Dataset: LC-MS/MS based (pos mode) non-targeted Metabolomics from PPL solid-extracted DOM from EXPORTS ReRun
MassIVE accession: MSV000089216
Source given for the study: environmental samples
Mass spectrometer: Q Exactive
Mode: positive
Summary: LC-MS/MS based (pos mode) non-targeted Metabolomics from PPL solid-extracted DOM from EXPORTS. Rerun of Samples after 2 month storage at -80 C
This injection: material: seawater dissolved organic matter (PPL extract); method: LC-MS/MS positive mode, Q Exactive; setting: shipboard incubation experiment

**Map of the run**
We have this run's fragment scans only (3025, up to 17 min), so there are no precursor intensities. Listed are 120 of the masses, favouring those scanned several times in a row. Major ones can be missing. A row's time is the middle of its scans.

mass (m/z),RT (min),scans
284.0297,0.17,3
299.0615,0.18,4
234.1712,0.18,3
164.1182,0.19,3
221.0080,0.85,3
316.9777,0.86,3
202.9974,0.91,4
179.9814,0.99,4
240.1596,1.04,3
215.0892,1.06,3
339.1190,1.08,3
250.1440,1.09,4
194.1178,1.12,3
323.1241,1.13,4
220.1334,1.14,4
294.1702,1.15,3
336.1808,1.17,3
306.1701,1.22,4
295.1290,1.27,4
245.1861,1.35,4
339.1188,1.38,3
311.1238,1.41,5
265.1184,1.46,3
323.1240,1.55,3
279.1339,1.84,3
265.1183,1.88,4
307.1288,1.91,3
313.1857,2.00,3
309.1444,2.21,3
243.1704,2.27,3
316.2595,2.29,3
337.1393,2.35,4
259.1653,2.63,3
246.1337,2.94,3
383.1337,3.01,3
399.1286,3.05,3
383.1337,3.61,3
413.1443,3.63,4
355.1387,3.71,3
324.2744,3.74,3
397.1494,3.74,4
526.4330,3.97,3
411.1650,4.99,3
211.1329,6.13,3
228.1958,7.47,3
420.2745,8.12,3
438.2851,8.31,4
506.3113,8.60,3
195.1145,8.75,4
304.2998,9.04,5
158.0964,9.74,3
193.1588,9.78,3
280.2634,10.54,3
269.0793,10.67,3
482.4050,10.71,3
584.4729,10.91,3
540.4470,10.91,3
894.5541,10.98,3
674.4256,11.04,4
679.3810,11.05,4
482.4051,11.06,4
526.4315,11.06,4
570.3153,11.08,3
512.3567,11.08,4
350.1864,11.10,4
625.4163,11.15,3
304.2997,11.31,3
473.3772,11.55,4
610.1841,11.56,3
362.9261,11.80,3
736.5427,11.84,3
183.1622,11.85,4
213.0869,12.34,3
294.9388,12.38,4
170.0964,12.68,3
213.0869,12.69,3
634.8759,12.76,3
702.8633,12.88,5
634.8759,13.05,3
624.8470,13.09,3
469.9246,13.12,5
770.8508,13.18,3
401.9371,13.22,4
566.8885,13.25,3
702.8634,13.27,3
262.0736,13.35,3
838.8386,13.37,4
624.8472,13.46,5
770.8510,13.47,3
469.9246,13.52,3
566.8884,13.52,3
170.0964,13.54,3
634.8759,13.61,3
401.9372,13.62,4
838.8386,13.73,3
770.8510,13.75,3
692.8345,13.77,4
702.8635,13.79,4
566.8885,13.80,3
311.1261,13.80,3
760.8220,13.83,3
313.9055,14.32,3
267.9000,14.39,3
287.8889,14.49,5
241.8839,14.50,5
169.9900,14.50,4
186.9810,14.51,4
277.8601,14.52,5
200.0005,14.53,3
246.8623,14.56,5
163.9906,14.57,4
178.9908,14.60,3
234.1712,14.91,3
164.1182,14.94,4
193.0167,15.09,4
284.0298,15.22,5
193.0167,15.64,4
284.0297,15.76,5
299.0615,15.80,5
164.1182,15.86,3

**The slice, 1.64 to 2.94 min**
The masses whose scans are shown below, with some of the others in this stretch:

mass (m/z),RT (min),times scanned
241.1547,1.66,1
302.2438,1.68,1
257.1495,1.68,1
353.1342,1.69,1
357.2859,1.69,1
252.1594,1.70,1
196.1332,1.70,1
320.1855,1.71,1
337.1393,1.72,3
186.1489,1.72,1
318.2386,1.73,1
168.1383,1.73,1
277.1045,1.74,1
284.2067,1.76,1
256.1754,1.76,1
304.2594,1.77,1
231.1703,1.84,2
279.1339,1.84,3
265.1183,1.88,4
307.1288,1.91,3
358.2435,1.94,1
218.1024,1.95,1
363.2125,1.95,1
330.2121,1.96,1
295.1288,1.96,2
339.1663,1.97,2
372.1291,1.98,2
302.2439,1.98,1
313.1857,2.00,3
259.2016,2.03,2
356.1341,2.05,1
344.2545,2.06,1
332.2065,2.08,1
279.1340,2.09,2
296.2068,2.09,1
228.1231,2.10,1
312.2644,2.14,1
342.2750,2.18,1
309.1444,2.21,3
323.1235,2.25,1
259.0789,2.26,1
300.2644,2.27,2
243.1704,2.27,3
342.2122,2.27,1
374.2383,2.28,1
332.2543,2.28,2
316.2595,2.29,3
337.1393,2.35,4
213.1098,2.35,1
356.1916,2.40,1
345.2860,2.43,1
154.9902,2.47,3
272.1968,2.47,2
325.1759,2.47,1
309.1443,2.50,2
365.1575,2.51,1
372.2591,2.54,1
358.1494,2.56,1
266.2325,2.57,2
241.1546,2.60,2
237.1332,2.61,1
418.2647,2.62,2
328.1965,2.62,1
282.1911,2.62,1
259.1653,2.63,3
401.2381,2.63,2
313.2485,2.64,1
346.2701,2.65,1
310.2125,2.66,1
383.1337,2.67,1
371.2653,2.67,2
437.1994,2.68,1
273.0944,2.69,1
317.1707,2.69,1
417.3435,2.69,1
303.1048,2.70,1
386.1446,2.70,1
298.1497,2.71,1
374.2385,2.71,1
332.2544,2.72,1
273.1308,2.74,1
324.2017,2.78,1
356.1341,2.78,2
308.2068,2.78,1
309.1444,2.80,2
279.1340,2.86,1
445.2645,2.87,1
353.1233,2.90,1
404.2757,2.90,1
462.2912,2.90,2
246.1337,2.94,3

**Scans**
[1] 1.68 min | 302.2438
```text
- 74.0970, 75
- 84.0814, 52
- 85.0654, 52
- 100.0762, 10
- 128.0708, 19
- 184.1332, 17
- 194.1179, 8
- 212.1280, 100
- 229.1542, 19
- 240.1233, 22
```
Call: Tentative composition C15H32N3O3+. This ion alone may not settle the call.
Fragment ions:
m/z 74.0970 C4H12N+
m/z 84.0814 C5H10N+
m/z 85.0654 C5H9O+
m/z 100.0762 C5H10NO+
m/z 128.0708 C6H10NO2+
m/z 184.1332 C10H18NO2+

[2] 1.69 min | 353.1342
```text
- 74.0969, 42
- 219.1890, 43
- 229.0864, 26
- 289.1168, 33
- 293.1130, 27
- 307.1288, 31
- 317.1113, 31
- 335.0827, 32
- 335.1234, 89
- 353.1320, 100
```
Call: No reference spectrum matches. No confident formula. Losses from the precursor: H2O to 335.1234, CH2O2 to 307.1288, C2H4O2 to 293.1130. Fragments with one fitting formula: 74.0969 C4H12N+.

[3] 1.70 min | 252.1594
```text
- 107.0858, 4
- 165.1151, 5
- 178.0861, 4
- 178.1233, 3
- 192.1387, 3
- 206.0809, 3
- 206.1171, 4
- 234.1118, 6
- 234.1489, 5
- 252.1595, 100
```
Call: Composition C14H22NO3+; not identified further.
Fragment ions:
m/z 107.0858 C8H11+
m/z 165.1151 C10H15NO+•
m/z 178.0861 C10H12NO2+ (C4H10O lost)
m/z 178.1233 C11H16NO+ (C3H6O2 lost)
m/z 192.1387 C12H18NO+ (C2H4O2 lost)
m/z 206.1171 C12H16NO2+ (C2H6O lost)
m/z 234.1489 C14H20NO2+ (H2O lost)
m/z 252.1595 precursor

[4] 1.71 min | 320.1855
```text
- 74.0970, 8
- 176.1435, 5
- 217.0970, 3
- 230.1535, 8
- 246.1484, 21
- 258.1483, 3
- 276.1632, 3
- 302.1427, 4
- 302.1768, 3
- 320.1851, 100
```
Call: Composition C18H26NO4+; not identified further.

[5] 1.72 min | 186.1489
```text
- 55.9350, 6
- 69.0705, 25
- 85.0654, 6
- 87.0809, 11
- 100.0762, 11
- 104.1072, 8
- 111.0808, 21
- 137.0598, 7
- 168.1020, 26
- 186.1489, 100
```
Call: Composition C10H20NO2+; not identified further. Possibly formed in the source.
Fragment ions:
m/z 69.0705 C5H9+
m/z 85.0654 C5H9O+
m/z 87.0809 C5H11O+ (C5H9NO lost)
m/z 100.0762 C5H10NO+ (C5H10O lost)
m/z 104.1072 C5H14NO+ (C5H6O lost)
m/z 111.0808 C7H11O+ (C3H9NO lost)
m/z 186.1489 precursor

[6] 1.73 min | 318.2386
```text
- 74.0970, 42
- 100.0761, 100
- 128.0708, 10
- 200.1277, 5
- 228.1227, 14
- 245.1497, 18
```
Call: Ion C15H32N3O4+, likely [M+NH4]+ of C15H28N2O4; structure open. A better scan would help confirm this.
Fragment ions:
m/z 74.0970 C4H12N+
m/z 100.0761 C5H10NO+
m/z 128.0708 C6H10NO2+
m/z 200.1277 C10H18NO3+
m/z 245.1497 C11H21N2O4+ (C4H11N lost)

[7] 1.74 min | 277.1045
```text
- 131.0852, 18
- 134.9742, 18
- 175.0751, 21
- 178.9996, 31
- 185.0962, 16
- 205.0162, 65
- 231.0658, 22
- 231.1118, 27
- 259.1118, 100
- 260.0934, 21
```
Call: Composition C10H22KO6+; not identified further. This ion alone may not settle the call.

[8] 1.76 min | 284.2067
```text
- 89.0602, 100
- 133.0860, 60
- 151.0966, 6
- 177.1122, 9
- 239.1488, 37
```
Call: Tentatively 3,6,9,12,15-Pentaoxaheptadecan-1-ol, CCOCCOCCOCCOCCOCCO (C12H26O6, [M+NH4]+). Likely class: Organooxygen compounds.
Fragment ions:
m/z 89.0602 C4H9O2+
m/z 133.0860 C6H13O3+
m/z 151.0966 C6H15O4+
m/z 239.1488 C10H23O6+ (C2H7N lost)
Ranked candidates for C12H26O6 [M+NH4]+:
3,6,9,12,15-Pentaoxaheptadecan-1-ol, CCOCCOCCOCCOCCOCCO, p=0.54
not listed, p=0.46

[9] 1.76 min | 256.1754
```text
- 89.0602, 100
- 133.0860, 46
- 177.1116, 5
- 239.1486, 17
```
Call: [M+NH4]+ of C10H22O6, probably pentaethylene glycol, OCCOCCOCCOCCOCCO. Likely class: Organooxygen compounds.
Fragment ions:
m/z 89.0602 C4H9O2+ from *CCOCCO
m/z 133.0860 C6H13O3+ from *CCOCCOCCO
m/z 239.1486 C10H23O6+ (NH3 lost)
Ranked candidates for C10H22O6 [M+NH4]+:
pentaethylene glycol, OCCOCCOCCOCCOCCO, p=0.90
not listed, p=0.10

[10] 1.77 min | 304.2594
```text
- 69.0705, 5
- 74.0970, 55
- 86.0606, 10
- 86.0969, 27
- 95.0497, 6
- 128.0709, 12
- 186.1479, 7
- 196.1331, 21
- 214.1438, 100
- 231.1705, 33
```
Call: Tentative composition C15H34N3O3+. A better scan would help confirm this.
Fragment ions:
m/z 69.0705 C5H9+
m/z 74.0970 C4H12N+
m/z 86.0606 C4H8NO+
m/z 86.0969 C5H12N+
m/z 95.0497 C6H7O+
m/z 128.0709 C6H10NO2+
m/z 231.1705 C11H23N2O3+ (C4H11N lost)

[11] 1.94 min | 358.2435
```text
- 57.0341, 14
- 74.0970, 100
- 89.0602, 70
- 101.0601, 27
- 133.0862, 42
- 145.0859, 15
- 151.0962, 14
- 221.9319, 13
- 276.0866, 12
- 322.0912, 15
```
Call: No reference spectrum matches. No confident formula. Fragments with one fitting formula: 145.0859 C7H13O3+, 133.0862 C6H13O3+, 101.0601 C5H9O2+, 89.0602 C4H9O2+, 74.0970 C4H12N+, 57.0341 C3H5O+.

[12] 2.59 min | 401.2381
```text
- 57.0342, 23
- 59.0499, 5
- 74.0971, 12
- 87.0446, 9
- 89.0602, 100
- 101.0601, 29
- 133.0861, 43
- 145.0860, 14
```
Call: Ion C17H37O10+, likely [M+H]+ of C17H36O10; structure open.
Fragment ions:
m/z 57.0342 C3H5O+
m/z 59.0499 C3H7O+
m/z 87.0446 C4H7O2+
m/z 89.0602 C4H9O2+
m/z 101.0601 C5H9O2+
m/z 133.0861 C6H13O3+
m/z 145.0860 C7H13O3+
Ranked candidates for C17H36O10 [M+H]+:
OCCOCCOCCOCCOCC(O)COCCOCCOCCO (in silico), p=0.08
OCCOCCOCCOCCOCC(CO)OCCOCCOCCO (in silico), p=0.03
not listed, p=0.89

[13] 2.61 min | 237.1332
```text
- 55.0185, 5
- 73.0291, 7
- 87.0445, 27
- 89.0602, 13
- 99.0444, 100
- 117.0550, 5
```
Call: Ion C10H21O6+, likely [M+H]+ of C10H20O6; structure open. Likely class: Carboxylic acids and derivatives.
Fragment ions:
m/z 55.0185 C3H3O+
m/z 73.0291 C3H5O2+
m/z 87.0445 C4H7O2+
m/z 89.0602 C4H9O2+
m/z 99.0444 C5H7O2+
m/z 117.0550 C5H9O3+
Ranked candidates for C10H20O6 [M+H]+:
methyl 3-[2-[2-(2-hydroxyethoxy)ethoxy]ethoxy]propanoate, COC(=O)CCOCCOCCOCCO, p=0.07
COCCOC(=O)CCOCCOCCO (in silico), p=0.04
not listed, p=0.89

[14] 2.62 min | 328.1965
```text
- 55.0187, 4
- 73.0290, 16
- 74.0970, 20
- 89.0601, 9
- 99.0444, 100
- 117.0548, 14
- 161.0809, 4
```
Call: Tentatively O=C(O)CCOCCOCCOCCOCCOCCO (C13H26O8, [M+NH4]+). Likely class: Carboxylic acids and derivatives.
Fragment ions:
m/z 55.0187 C3H3O+
m/z 73.0290 C3H5O2+
m/z 89.0601 C4H9O2+
m/z 99.0444 C5H7O2+
m/z 117.0548 C5H9O3+
m/z 161.0809 C7H13O4+
Ranked candidates for C13H26O8 [M+NH4]+:
O=C(O)CCOCCOCCOCCOCCOCCO, p=0.53
not listed, p=0.47

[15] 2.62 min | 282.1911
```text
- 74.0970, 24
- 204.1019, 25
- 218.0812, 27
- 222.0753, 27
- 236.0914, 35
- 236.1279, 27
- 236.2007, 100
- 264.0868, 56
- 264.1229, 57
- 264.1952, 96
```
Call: Tentative composition C12H28NO6+. This spectrum alone may not be enough to confirm it.

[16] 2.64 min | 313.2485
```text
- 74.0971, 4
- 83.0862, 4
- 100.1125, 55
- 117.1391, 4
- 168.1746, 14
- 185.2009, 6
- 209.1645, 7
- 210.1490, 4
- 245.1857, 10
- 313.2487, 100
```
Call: Ion C17H33N2O3+, likely [M+H]+ of C17H32N2O3; structure open. Likely class: Fatty Acyls.
Fragment ions:
m/z 74.0971 C4H12N+
m/z 83.0862 C6H11+
m/z 100.1125 C6H14N+
m/z 117.1391 C6H17N2+
m/z 168.1746 C11H22N+
m/z 185.2009 C11H25N2+
m/z 209.1645 C12H21N2O+
m/z 210.1490 C12H20NO2+
m/z 245.1857 C12H25N2O3+ (C5H8 lost)
m/z 313.2487 precursor
Ranked candidates for C17H32N2O3 [M+H]+:
O=C(O)CCCCC(=O)NCCCCCCNC1CCCC1 (in silico), p=0.17
not listed, p=0.83

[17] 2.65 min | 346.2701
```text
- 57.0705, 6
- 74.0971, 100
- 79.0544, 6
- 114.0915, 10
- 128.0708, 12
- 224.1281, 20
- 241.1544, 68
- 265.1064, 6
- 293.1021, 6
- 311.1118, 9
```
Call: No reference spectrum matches. No confident formula. Fragments with one fitting formula: 128.0708 C6H10NO2+, 114.0915 C6H12NO+, 79.0544 C6H7+, 74.0971 C4H12N+, 57.0705 C4H9+.

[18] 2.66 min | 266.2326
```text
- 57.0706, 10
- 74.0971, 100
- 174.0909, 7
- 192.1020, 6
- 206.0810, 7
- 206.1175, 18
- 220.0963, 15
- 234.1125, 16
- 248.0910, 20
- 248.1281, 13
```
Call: Tentative composition C13H32NO4+. This spectrum alone may not be enough to confirm it.
Fragment ions:
m/z 57.0706 C4H9+

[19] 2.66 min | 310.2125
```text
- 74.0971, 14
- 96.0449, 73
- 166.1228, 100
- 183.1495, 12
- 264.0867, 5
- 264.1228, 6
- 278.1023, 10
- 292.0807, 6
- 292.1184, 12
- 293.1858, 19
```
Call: Composition C16H28N3O3+; not identified further.
Fragment ions:
m/z 74.0971 C4H12N+
m/z 96.0449 C5H6NO+
m/z 166.1228 C10H16NO+
m/z 183.1495 C10H19N2O+
m/z 293.1858 C16H25N2O3+ (NH3 lost)

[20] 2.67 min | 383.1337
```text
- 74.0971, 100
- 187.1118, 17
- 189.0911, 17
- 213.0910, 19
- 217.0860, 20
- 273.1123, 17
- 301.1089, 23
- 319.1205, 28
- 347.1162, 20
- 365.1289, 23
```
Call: Ion C18H23O9+, likely [M+H]+ of C18H22O9; structure open.
Fragment ions:
m/z 187.1118 C13H15O+
m/z 189.0911 C12H13O2+
m/z 213.0910 C14H13O2+
m/z 217.0860 C13H13O3+
m/z 273.1123 C16H17O4+

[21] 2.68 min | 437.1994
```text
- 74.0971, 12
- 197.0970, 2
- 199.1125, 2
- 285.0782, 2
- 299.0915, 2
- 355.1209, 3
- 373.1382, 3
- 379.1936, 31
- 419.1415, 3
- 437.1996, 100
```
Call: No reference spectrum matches. No confident formula. Fragments with one fitting formula: 74.0971 C4H12N+.

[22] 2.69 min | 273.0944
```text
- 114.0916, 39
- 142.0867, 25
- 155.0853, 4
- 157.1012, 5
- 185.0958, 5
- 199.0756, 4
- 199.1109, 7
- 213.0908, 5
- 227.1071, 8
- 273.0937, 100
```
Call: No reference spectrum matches. No confident formula. Fragments with one fitting formula: 157.1012 C12H13+, 142.0867 C7H12NO2+, 114.0916 C6H12NO+.

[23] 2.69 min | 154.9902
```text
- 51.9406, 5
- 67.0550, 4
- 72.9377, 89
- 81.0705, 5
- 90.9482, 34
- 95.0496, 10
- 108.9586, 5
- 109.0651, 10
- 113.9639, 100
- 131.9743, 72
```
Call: Likely inorganic or metal-containing ion.

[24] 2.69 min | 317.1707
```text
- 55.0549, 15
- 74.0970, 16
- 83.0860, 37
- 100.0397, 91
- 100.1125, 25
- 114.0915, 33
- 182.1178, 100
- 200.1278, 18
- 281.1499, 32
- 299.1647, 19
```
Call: Tentatively O=C(O)CCC(=O)NCCCCCCNC(=O)CCC(=O)O (C14H24N2O6, [M+H]+). Likely class: Carboxylic acids and derivatives.
Fragment ions:
m/z 55.0549 C4H7+
m/z 74.0970 C4H12N+
m/z 83.0860 C6H11+
m/z 100.0397 C4H6NO2+
m/z 100.1125 C6H14N+
m/z 114.0915 C6H12NO+
m/z 182.1178 C10H16NO2+
m/z 200.1278 C10H18NO3+
m/z 281.1499 C14H21N2O4+ (2 H2O lost)
Ranked candidates for C14H24N2O6 [M+H]+:
O=C(O)CCC(=O)NCCCCCCNC(=O)CCC(=O)O, p=0.52
not listed, p=0.48

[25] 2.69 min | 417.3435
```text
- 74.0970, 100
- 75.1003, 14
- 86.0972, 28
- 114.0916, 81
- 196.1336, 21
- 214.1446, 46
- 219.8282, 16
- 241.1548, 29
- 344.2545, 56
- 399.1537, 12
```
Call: Tentative composition C21H45N4O4+. This ion alone may not settle the call.
Fragment ions:
m/z 74.0970 C4H12N+
m/z 86.0972 C5H12N+
m/z 114.0916 C6H12NO+
m/z 196.1336 C11H18NO2+
m/z 214.1446 C11H20NO3+
m/z 344.2545 C17H34N3O4+ (C4H11N lost)

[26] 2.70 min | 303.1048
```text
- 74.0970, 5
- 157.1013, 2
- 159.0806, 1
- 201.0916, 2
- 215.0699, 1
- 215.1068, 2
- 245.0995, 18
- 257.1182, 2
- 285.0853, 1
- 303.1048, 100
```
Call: Tentatively COC(=O)COCCOCCOCCOCC(=O)O (C11H20O8, [M+Na]+). Likely class: Carboxylic acids and derivatives. This ion alone may not settle the call.
Fragment ions:
m/z 159.0806 C11H11O+
m/z 245.0995 C9H18NaO6+ (C2H2O2 lost)
m/z 303.1048 precursor

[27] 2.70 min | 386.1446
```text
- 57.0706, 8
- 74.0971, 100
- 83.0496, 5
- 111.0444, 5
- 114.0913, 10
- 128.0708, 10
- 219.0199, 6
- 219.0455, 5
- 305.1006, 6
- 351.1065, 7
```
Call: Tentative composition C17H24NO9+.
Fragment ions:
m/z 57.0706 C4H9+
m/z 83.0496 C5H7O+
m/z 111.0444 C6H7O2+

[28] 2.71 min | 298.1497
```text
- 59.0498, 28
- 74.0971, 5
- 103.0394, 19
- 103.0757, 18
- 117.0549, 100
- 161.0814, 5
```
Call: Elutes with scan 26, and the two masses fit one molecule, C11H20O8, as [M+Na]+ there and [M+NH4]+ here. Tentatively COC(=O)COCCOCCOCCOCC(=O)O (C11H20O8, [M+NH4]+). Likely class: Carboxylic acids and derivatives.
Fragment ions:
m/z 59.0498 C3H7O+
m/z 103.0394 C4H7O3+
m/z 103.0757 C5H11O2+
m/z 117.0549 C5H9O3+
m/z 161.0814 C7H13O4+
Ranked candidates for C11H20O8 [M+NH4]+:
COC(=O)COCCOCCOCCOCC(=O)O, p=0.54
not listed, p=0.46

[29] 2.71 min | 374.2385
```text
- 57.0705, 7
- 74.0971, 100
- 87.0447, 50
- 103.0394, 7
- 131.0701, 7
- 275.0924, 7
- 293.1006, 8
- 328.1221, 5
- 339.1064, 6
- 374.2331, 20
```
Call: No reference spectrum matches. No confident formula. Fragments with one fitting formula: 131.0701 C6H11O3+, 103.0394 C4H7O3+, 87.0447 C4H7O2+, 74.0971 C4H12N+, 57.0705 C4H9+.

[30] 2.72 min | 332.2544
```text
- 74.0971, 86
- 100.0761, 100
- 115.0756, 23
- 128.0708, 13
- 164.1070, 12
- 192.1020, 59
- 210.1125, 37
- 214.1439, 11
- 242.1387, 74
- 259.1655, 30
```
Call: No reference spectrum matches. Tentative formulas, best first: C16H34N3O4+ 0.26. Fragments with one fitting formula: 128.0708 C6H10NO2+, 115.0756 C6H11O2+, 100.0761 C5H10NO+, 74.0971 C4H12N+.

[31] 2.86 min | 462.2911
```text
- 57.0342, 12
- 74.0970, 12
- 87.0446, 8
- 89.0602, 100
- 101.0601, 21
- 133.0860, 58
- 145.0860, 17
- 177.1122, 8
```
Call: Ion C19H44NO11+, likely [M+NH4]+ of C19H40O11; structure open. Likely class: Glycerolipids.
Fragment ions:
m/z 57.0342 C3H5O+
m/z 87.0446 C4H7O2+
m/z 89.0602 C4H9O2+
m/z 101.0601 C5H9O2+
m/z 133.0860 C6H13O3+
m/z 145.0860 C7H13O3+
m/z 177.1122 C8H17O4+
Ranked candidates for C19H40O11 [M+NH4]+:
OCCOCCOCCOCCOCC(O)COCCOCCOCCOCCO (in silico), p=0.06
OCCOCCOCCOCCOCCOCC(O)COCCOCCOCCO (in silico), p=0.05
not listed, p=0.89

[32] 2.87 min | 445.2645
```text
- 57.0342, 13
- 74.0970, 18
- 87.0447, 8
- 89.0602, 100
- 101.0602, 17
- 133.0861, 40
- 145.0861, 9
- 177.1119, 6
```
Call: Elutes with scan 31, and together they fit one molecule, C19H40O11, as [M+NH4]+ there and [M+H]+ here. So this ion is probably C19H41O11+.
Fragment ions:
m/z 57.0342 C3H5O+
m/z 87.0447 C4H7O2+
m/z 89.0602 C4H9O2+
m/z 101.0602 C5H9O2+
m/z 133.0861 C6H13O3+
m/z 145.0861 C7H13O3+
m/z 177.1119 C8H17O4+

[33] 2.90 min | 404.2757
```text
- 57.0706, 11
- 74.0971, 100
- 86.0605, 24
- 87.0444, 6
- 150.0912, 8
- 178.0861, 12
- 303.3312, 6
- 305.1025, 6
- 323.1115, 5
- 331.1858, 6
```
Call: Composition C19H38N3O6+; not identified further. This ion alone may not settle the call.
Fragment ions:
m/z 57.0706 C4H9+
m/z 74.0971 C4H12N+
m/z 86.0605 C4H8NO+
m/z 87.0444 C4H7O2+
m/z 150.0912 C9H12NO+
m/z 178.0861 C10H12NO2+

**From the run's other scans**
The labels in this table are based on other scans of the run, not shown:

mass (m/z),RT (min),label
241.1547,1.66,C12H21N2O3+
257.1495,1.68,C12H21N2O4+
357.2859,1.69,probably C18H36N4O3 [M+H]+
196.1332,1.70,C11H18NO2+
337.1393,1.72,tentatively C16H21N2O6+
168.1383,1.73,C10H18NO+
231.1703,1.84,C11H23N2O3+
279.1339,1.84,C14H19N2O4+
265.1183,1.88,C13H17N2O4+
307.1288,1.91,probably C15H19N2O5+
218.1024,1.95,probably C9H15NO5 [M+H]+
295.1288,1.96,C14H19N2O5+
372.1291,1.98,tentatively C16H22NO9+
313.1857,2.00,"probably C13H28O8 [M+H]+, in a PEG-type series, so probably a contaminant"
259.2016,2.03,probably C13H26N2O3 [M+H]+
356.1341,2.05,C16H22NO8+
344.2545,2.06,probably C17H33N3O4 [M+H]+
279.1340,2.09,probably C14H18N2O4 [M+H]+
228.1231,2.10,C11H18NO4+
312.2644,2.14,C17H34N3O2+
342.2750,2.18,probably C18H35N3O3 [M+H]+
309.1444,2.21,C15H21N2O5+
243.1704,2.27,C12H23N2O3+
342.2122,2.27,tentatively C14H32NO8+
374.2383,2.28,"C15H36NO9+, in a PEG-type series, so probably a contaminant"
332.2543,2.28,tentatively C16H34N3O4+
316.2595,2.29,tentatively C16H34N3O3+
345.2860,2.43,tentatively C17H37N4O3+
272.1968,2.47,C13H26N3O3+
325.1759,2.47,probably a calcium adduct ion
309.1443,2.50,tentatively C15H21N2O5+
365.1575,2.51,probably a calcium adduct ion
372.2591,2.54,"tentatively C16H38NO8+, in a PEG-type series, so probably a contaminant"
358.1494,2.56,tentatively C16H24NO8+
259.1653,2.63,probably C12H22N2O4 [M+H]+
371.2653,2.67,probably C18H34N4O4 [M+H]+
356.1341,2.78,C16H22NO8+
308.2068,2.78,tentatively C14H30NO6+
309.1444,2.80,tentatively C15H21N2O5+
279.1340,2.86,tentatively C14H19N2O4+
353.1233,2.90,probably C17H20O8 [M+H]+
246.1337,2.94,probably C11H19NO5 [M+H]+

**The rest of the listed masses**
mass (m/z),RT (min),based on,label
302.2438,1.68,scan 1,tentatively C15H32N3O3+
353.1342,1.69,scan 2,unlabelled
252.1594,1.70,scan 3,C14H22NO3+
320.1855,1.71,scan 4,probably C18H26NO4+
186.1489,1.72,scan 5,C10H20NO2+
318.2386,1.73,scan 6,probably C15H28N2O4 [M+NH4]+
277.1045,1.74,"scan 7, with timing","probably [M+K]+ of the molecule that gives 256.1754 (likely pentaethylene glycol), usually a lab contaminant"
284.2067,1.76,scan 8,"tentatively 3,6,9,12,15-Pentaoxaheptadecan-1-ol, C12H26O6 [M+NH4]+, usually a lab contaminant"
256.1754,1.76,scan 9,"likely pentaethylene glycol, C10H22O6 [M+NH4]+, usually a lab contaminant"
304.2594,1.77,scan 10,tentatively C15H34N3O3+
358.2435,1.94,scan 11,unlabelled
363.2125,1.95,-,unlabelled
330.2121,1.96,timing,"probably [M+NH4]+ of the molecule that gives 313.1857 (C13H28O8), in a PEG-type series, so probably a contaminant"
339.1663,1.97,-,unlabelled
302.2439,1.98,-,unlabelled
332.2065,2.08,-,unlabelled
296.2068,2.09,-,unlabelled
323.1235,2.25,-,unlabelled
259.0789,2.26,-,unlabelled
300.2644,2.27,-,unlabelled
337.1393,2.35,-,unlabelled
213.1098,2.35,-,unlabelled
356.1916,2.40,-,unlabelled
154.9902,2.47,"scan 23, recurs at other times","probably an inorganic or metal-containing ion (perhaps background, or a peak's tail)"
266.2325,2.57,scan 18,tentatively C13H32NO4+
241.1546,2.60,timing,probably [M+H-H2O]+ of the molecule that gives 259.1653 (C12H22N2O4)
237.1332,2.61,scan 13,probably C10H20O6 [M+H]+
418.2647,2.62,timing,"probably [M+NH4]+ of the molecule that gives 401.2381 (C17H36O10), in a PEG-type series, so probably a contaminant"
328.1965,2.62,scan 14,"tentatively O=C(O)CCOCCOCCOCCOCCOCCO, C13H26O8 [M+NH4]+, usually a lab contaminant"
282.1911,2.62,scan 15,tentatively C12H28NO6+
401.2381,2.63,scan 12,"probably C17H36O10 [M+H]+, in a PEG-type series, so probably a contaminant"
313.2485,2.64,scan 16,probably C17H32N2O3 [M+H]+
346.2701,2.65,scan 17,unlabelled
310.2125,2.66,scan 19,C16H28N3O3+
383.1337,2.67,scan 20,probably C18H22O9 [M+H]+
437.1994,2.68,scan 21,unlabelled
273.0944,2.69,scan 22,unlabelled
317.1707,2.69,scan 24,"tentatively O=C(O)CCC(=O)NCCCCCCNC(=O)CCC(=O)O, C14H24N2O6 [M+H]+, usually a lab contaminant"
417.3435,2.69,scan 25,tentatively C21H45N4O4+
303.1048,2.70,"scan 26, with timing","probably [M+Na]+ of the molecule that gives 298.1497 (tentatively COC(=O)COCCOCCOCCOCC(=O)O), usually a lab contaminant"
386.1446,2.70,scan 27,tentatively C17H24NO9+
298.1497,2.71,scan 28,"tentatively COC(=O)COCCOCCOCCOCC(=O)O, C11H20O8 [M+NH4]+, usually a lab contaminant"
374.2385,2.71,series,"probably a PEG-type polymer or detergent, one of a series 44.026 Da apart in neutral mass"
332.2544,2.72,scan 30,unlabelled
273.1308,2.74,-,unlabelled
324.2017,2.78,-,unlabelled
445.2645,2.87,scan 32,"probably C19H40O11 [M+H]+, in a PEG-type series, so probably a contaminant"
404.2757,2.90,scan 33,probably C19H38N3O6+
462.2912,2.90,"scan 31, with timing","probably [M+NH4]+ of the molecule that gives 445.2645 (C19H40O11), in a PEG-type series, so probably a contaminant"

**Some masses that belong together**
- At 1.76 min, 2 masses probably come from one molecule, likely pentaethylene glycol (C10H22O6), usually a lab contaminant: 256.1754 [M+NH4]+ and 277.1045 [M+K]+.
- At 2.00 min, 2 masses probably come from one molecule, C13H28O8, in a PEG-type series, so probably a contaminant: 313.1857 [M+H]+ and 330.2121 [M+NH4]+.
- At 2.63 min, 2 masses probably come from one molecule, C12H22N2O4: 259.1653 [M+H]+ and 241.1546 [M+H-H2O]+.
- At 2.63 min, 2 masses probably come from one molecule, C17H36O10, in a PEG-type series, so probably a contaminant: 401.2381 [M+H]+ and 418.2647 [M+NH4]+.
- At 2.71 min, 2 masses probably come from one molecule, tentatively COC(=O)COCCOCCOCCOCC(=O)O (C11H20O8), usually a lab contaminant: 298.1497 [M+NH4]+ and 303.1048 [M+Na]+.
- At 2.87 min, 2 masses probably come from one molecule, C19H40O11, in a PEG-type series, so probably a contaminant: 445.2645 [M+H]+ and 462.2912 [M+NH4]+.